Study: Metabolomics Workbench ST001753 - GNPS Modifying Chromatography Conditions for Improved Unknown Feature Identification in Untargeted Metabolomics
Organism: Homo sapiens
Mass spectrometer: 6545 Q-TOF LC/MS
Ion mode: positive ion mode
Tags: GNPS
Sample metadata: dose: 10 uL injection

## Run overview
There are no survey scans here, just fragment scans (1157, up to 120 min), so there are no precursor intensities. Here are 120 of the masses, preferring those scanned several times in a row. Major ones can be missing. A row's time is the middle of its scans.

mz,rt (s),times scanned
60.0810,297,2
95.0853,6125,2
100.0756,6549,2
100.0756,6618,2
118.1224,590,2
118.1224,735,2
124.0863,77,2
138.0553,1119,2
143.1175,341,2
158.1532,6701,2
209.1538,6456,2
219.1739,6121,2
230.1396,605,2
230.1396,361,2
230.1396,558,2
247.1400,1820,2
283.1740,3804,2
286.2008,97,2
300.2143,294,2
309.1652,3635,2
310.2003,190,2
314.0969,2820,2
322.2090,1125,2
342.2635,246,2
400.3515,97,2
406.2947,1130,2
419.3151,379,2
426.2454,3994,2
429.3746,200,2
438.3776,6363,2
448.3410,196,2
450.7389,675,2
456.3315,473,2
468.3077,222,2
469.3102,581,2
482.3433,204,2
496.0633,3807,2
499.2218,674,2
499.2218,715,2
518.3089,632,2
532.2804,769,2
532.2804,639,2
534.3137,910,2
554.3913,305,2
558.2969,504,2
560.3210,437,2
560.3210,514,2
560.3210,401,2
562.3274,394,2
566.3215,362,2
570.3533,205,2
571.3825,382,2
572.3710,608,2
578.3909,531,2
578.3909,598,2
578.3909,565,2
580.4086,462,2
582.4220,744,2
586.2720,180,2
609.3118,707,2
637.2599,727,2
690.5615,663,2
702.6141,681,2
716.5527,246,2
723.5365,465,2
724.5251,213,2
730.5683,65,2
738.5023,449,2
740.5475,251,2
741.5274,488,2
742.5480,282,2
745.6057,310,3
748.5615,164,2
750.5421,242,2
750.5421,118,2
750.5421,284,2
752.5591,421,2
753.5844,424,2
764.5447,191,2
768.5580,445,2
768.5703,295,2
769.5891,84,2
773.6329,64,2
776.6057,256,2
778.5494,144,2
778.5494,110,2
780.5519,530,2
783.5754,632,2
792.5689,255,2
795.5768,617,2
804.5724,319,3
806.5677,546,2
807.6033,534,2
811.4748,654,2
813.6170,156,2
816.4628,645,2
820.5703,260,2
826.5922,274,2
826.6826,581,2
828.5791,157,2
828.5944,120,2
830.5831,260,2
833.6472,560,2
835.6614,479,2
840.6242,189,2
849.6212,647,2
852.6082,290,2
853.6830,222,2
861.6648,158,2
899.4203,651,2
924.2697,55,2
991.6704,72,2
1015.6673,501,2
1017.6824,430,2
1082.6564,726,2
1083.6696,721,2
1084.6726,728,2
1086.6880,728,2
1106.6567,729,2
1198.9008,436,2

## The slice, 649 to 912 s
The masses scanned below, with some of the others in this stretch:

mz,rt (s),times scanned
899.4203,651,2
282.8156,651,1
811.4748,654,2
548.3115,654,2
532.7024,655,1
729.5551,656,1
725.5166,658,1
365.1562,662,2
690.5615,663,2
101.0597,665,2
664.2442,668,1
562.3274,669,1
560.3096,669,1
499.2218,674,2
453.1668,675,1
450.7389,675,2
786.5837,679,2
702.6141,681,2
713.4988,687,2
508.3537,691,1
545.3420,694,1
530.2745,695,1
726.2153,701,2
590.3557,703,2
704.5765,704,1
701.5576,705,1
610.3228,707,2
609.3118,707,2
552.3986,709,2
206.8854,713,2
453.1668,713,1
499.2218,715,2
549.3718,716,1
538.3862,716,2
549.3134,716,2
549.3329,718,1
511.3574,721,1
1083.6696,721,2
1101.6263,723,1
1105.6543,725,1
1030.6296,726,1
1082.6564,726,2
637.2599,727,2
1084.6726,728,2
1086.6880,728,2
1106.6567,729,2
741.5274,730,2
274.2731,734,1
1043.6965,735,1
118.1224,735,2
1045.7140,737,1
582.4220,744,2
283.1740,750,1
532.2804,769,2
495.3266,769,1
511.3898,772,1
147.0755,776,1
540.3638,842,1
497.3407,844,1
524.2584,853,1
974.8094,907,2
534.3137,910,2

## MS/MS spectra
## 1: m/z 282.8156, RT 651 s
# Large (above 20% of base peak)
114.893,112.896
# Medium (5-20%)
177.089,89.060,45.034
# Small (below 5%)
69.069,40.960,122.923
Reads as inorganic or metal-containing ion. Confidence 0.80.

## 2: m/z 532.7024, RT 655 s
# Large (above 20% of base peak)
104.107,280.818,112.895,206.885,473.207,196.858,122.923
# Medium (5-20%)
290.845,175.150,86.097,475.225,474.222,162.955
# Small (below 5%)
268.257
Reads as inorganic or metal-containing ion. Confidence 0.80.

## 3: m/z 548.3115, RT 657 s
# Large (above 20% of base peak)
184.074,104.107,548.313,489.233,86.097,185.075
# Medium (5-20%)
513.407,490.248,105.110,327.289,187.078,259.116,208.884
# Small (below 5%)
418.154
Small ions: 104.107 C5H14NO+, 86.097 C5H12N+. Possible markers: 104.107 (choline). Formula: undetermined. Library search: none.

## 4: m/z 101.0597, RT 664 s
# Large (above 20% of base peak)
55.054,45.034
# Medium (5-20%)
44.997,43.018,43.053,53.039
Likely formula C5H8O2 ([M+H]+, ion C5H9O2+). Confidence 0.95.
Peak assignments: 43.018 C2H3O+ | 43.053 C3H7+ | 44.997 CHO2+ | 45.034 C2H5O+ | 53.039 C4H5+ | 55.054 C4H7+

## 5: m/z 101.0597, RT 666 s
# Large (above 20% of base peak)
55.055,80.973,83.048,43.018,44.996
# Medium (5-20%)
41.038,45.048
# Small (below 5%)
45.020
Likely formula C5H8O2 ([M+H]+, ion C5H9O2+). Confidence 0.98.
Peak assignments: 41.038 C3H5+ | 43.018 C2H3O+ | 44.996 CHO2+ | 55.055 C4H7+
Ranked candidates for C5H8O2 [M+H]+: Tiglic acid, CC=C(C)C(=O)O 0.44 | 5-valerolactone, O=C1CCCCO1 0.13 | 3,3-Dimethylacrylic acid, CC(C)=CC(=O)O 0.10 | other 0.33

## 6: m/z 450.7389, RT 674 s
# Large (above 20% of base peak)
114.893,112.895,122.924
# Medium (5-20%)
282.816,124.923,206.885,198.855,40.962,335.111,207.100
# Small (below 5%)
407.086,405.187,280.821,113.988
Reads as inorganic or metal-containing ion. Confidence 0.80.

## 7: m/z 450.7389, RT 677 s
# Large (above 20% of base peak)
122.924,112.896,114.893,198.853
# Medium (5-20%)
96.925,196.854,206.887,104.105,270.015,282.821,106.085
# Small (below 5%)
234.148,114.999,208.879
Reads as inorganic or metal-containing ion. Confidence 0.80.

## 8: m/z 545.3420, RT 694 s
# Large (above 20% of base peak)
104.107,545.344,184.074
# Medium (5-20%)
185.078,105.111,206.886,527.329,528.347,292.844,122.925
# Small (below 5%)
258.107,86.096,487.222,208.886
Losses from the precursor: H2O to 527.329. Small ions: 104.107 C5H14NO+. Possible markers: 104.107 (choline). Formula: undetermined. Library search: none.

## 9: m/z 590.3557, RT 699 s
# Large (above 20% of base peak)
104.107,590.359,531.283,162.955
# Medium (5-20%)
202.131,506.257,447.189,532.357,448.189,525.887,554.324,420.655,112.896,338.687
Losses from the precursor: C3H9N to 531.283. Small ions: 104.107 C5H14NO+. Possible markers: 104.107 (choline). Formula: undetermined. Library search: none.

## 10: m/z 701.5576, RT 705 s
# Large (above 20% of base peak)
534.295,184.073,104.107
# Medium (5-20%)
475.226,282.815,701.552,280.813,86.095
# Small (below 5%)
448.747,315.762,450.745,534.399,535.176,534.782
Level 3: SM 34:2;O2 | C39H77N2O6P | [M+H]+.
Peak assignments: 86.095 C5H12N+ | 104.107 C5H14NO+ | 701.552 C39H78N2O6P+ (precursor)

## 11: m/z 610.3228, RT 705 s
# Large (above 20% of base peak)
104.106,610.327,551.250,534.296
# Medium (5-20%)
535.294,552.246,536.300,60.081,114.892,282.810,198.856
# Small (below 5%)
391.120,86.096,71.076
Likely the lipid LPC 22:4 (C30H54NO7P, [M+K]+). Confidence 0.73.
Peak assignments: 60.081 C3H10N+ | 86.096 C5H12N+ | 104.106 C5H14NO+ | 534.296 C24H50KNO7P+ | 535.294 C28H49KO5P+ | 551.250 C27H45KO7P+ | 552.246 C26H44KNO7P+ | 610.327 C30H54KNO7P+ (precursor)

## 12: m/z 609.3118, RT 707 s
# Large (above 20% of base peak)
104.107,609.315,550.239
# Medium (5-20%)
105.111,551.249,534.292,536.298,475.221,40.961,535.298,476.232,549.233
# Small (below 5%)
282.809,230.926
Losses from the precursor: C3H9N to 550.239. Small ions: 104.107 C5H14NO+. Possible markers: 104.107 (choline). Formula: undetermined. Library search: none.

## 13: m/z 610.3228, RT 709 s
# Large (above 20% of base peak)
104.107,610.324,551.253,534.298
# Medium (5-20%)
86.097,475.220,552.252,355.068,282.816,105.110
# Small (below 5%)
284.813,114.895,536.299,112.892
Likely the lipid LPC 22:4 (C30H54NO7P, [M+K]+). Confidence 0.74.
Peak assignments: 86.097 C5H12N+ | 104.107 C5H14NO+ | 355.068 C14H21KO6P+ | 475.220 C21H41KO7P+ | 551.253 C27H45KO7P+ | 610.324 C30H54KNO7P+ (precursor)

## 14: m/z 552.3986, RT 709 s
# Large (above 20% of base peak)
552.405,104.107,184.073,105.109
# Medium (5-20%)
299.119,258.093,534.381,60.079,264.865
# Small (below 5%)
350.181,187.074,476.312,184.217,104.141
Lipid: LPC 20:0 (C28H58NO7P, [M+H]+).
Peak assignments: 104.107 C5H14NO+ | 187.074 C12H11O2+ | 552.405 C28H59NO7P+ (precursor)

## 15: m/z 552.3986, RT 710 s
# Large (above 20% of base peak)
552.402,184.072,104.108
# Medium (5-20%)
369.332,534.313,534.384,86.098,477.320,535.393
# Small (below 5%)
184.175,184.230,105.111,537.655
Lipid: LPC 20:0 (C28H58NO7P, [M+H]+).

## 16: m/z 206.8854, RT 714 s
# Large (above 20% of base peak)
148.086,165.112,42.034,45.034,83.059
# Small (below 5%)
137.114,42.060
Formula: undetermined. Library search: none.

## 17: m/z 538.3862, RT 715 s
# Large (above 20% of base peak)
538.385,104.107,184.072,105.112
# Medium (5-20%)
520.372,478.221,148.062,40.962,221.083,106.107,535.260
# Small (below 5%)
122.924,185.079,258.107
LPC 19:0, C27H56NO7P, [M+H]+; lysophosphatidylcholine by its class-specific fragments.
Peak assignments: 104.107 C5H14NO+ | 520.372 C27H55NO6P+ | 538.385 C27H57NO7P+ (precursor)

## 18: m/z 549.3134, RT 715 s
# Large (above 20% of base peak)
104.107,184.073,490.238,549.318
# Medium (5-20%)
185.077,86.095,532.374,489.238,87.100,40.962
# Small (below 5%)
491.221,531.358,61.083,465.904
Losses from the precursor: C3H9N to 490.238. Small ions: 104.107 C5H14NO+, 86.095 C5H12N+. Possible markers: 104.107 (choline). Formula: undetermined. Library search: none.

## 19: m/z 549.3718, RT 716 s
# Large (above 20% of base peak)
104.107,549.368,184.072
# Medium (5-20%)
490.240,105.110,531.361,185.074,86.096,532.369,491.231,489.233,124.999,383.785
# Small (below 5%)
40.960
Losses from the precursor: H2O to 531.361. Small ions: 104.107 C5H14NO+, 86.096 C5H12N+. Possible markers: 104.107 (choline). Candidate ion formulas, none certain: C31H53N2O4S+ 0.28. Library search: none.

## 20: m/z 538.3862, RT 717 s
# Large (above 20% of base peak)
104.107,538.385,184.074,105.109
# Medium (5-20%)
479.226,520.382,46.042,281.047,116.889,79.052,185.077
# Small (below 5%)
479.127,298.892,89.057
lysophosphatidylcholine; LPC 19:0; C27H56NO7P; [M+H]+.
Peak assignments: 104.107 C5H14NO+ | 538.385 C27H57NO7P+ (precursor)

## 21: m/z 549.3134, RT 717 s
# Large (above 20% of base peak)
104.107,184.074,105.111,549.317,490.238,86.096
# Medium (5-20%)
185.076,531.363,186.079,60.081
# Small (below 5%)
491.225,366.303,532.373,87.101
Losses from the precursor: C3H9N to 490.238. Small ions: 104.107 C5H14NO+, 86.096 C5H12N+, 60.081 C3H10N+. Possible markers: 104.107 (choline). Formula: undetermined. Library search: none.

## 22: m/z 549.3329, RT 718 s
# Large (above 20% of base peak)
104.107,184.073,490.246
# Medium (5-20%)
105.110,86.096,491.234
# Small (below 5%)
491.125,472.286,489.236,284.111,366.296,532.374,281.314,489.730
Small ions: 104.107 C5H14NO+, 86.096 C5H12N+. Possible markers: 104.107 (choline). Formula: undetermined. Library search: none.

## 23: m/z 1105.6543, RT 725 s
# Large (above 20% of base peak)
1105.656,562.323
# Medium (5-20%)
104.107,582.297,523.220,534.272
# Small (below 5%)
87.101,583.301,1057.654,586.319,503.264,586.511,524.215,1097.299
Losses from the precursor: CH4S to 1057.654. Small ions: 104.107 C5H14NO+. Possible markers: 104.107 (choline). Formula: undetermined. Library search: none.

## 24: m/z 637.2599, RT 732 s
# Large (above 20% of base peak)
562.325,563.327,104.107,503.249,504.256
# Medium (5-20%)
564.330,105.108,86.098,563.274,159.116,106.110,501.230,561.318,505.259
Small ions: 159.116 C12H15+, 104.107 C5H14NO+. Possible markers: 104.107 (choline). Formula: undetermined. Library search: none.

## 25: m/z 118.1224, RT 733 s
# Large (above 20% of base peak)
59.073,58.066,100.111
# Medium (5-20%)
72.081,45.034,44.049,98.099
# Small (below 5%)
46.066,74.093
Tentatively N,N-Diethylethanolamine, CCN(CC)CCO or a related isomer (C6H15NO, [M+H]+). Confidence 0.64. Likely class: Organonitrogen compounds.
Peak assignments: 44.049 C2H6N+ | 45.034 C2H5O+ | 58.066 C3H8N+ | 72.081 C4H10N+ | 100.111 C6H14N+
Ranked candidates for C6H15NO [M+H]+: N,N-Diethylethanolamine, CCN(CC)CCO 0.40 | other 0.60

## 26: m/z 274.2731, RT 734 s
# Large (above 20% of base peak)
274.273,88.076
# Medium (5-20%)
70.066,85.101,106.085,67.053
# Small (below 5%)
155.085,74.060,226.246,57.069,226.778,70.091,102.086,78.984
The ion is C16H36NO2+.

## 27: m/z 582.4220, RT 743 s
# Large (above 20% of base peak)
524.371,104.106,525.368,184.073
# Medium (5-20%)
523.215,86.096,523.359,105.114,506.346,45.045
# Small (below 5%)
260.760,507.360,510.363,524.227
Small ions: 105.114 C3H13N4+, 86.096 C5H12N+. Candidate ion formulas, none certain: C30H56N5O6+ 0.10. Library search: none.

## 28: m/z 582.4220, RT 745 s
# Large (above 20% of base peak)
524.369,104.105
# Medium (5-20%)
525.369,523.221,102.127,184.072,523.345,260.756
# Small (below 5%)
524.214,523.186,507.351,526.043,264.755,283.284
Small ions: 102.127 C6H16N+. Formula: undetermined. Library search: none.

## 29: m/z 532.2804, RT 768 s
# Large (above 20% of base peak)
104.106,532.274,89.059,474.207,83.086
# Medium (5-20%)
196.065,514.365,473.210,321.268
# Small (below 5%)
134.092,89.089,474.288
Small ions: 104.106 C5H14NO+, 89.059 C4H9O2+, 83.086 C6H11+. Possible markers: 104.106 (choline), 89.059 (polyethylene glycol unit). Candidate ion formulas, none certain: C29H43NO6P+ 0.17. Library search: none.

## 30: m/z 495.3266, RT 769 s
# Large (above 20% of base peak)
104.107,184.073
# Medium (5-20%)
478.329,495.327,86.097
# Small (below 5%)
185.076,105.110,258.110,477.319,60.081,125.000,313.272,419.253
Candidate ion formulas, none certain: C23H47N2O9+ 0.60. The first would be C23H46N2O9 as [M+H]+. If C23H47N2O9+: fragments: 104.107 C5H14NO+, 86.097 C5H12N+. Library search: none.

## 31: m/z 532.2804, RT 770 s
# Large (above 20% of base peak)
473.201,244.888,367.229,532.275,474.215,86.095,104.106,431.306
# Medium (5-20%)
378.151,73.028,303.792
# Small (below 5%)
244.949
Small ions: 104.106 C5H14NO+, 73.028 C3H5O2+. Possible markers: 104.106 (choline). Formula: undetermined. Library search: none.

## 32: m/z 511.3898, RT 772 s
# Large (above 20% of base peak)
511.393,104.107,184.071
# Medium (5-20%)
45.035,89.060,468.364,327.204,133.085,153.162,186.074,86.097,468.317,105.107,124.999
Small ions: 104.107 C5H14NO+, 89.060 C4H9O2+. Possible markers: 104.107 (choline), 89.060 (polyethylene glycol unit). Formula: undetermined. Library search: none.

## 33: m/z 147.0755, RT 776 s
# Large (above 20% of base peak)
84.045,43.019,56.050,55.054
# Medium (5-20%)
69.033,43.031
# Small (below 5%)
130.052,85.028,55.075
Likely formula C5H10N2O3 ([M+H]+, ion C5H11N2O3+). Confidence 0.74.
Peak assignments: 55.054 C4H7+ | 56.050 C3H6N+ | 69.033 C4H5O+ | 84.045 C4H6NO+
Ranked candidates for C5H10N2O3 [M+H]+: Glutamine, NC(=O)CCC(N)C(=O)O 0.37 | other 0.63

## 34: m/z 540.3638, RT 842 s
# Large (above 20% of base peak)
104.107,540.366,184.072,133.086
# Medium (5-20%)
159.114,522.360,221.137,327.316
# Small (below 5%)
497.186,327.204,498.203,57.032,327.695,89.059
Tentatively the lipid LPC 18:0;O (C26H54NO8P, [M+H]+). Confidence 0.78.
Peak assignments: 104.107 C5H14NO+ | 133.086 C6H13O3+ | 221.137 C10H21O5+ | 540.366 C26H55NO8P+ (precursor)

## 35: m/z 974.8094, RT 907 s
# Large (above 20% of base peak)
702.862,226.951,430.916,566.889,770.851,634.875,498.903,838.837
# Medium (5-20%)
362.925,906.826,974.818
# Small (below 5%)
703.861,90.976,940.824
Reads as salt cluster ion. Confidence 0.73.

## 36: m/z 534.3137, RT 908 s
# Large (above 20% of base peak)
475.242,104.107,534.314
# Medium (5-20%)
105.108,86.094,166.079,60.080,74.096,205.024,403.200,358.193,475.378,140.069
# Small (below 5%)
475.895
Small ions: 104.107 C5H14NO+, 74.096 C4H12N+. Possible markers: 104.107 (choline). Formula: undetermined. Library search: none.

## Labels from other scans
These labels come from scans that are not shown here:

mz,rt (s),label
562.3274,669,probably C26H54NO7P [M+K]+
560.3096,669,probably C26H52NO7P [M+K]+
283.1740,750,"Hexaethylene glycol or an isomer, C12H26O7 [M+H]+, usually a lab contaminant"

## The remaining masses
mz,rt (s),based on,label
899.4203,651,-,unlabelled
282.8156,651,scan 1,probably an inorganic or metal-containing ion
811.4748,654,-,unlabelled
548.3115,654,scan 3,unlabelled
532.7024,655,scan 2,probably an inorganic or metal-containing ion
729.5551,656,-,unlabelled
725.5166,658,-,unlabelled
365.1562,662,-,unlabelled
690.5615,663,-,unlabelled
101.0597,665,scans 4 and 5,probably C5H8O2 [M+H]+
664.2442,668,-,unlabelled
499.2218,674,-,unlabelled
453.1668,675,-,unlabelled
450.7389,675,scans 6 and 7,probably an inorganic or metal-containing ion
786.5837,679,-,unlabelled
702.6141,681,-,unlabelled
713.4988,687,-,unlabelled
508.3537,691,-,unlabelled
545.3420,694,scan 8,unlabelled
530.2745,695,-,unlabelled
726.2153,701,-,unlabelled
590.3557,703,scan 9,unlabelled
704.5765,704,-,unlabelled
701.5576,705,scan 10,"SM 34:2;O2, C39H77N2O6P [M+H]+"
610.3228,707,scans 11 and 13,"likely LPC 22:4, C30H54NO7P [M+K]+"
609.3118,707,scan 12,unlabelled
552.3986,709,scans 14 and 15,"LPC 20:0, C28H58NO7P [M+H]+"
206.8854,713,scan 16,unlabelled
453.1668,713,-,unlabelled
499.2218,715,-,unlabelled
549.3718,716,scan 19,unlabelled
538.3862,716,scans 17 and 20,"LPC 19:0, C27H56NO7P [M+H]+"
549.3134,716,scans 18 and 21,unlabelled
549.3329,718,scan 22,unlabelled
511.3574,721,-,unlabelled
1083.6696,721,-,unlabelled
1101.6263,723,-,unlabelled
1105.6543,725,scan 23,unlabelled
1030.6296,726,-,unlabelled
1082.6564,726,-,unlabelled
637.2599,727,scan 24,unlabelled
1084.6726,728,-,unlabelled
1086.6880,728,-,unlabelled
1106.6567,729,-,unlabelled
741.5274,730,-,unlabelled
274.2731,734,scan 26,probably C16H36NO2+
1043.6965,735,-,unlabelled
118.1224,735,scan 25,"tentatively N,N-Diethylethanolamine or an isomer, C6H15NO [M+H]+, usually a lab contaminant"
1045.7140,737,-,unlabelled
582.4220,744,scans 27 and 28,unlabelled
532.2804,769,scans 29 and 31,unlabelled
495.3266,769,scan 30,unlabelled
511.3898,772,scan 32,unlabelled
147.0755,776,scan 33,probably C5H10N2O3 [M+H]+
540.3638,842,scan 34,"tentatively LPC 18:0;O, C26H54NO8P [M+H]+"
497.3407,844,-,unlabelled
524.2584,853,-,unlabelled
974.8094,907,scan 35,probably a salt cluster ion
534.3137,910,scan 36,unlabelled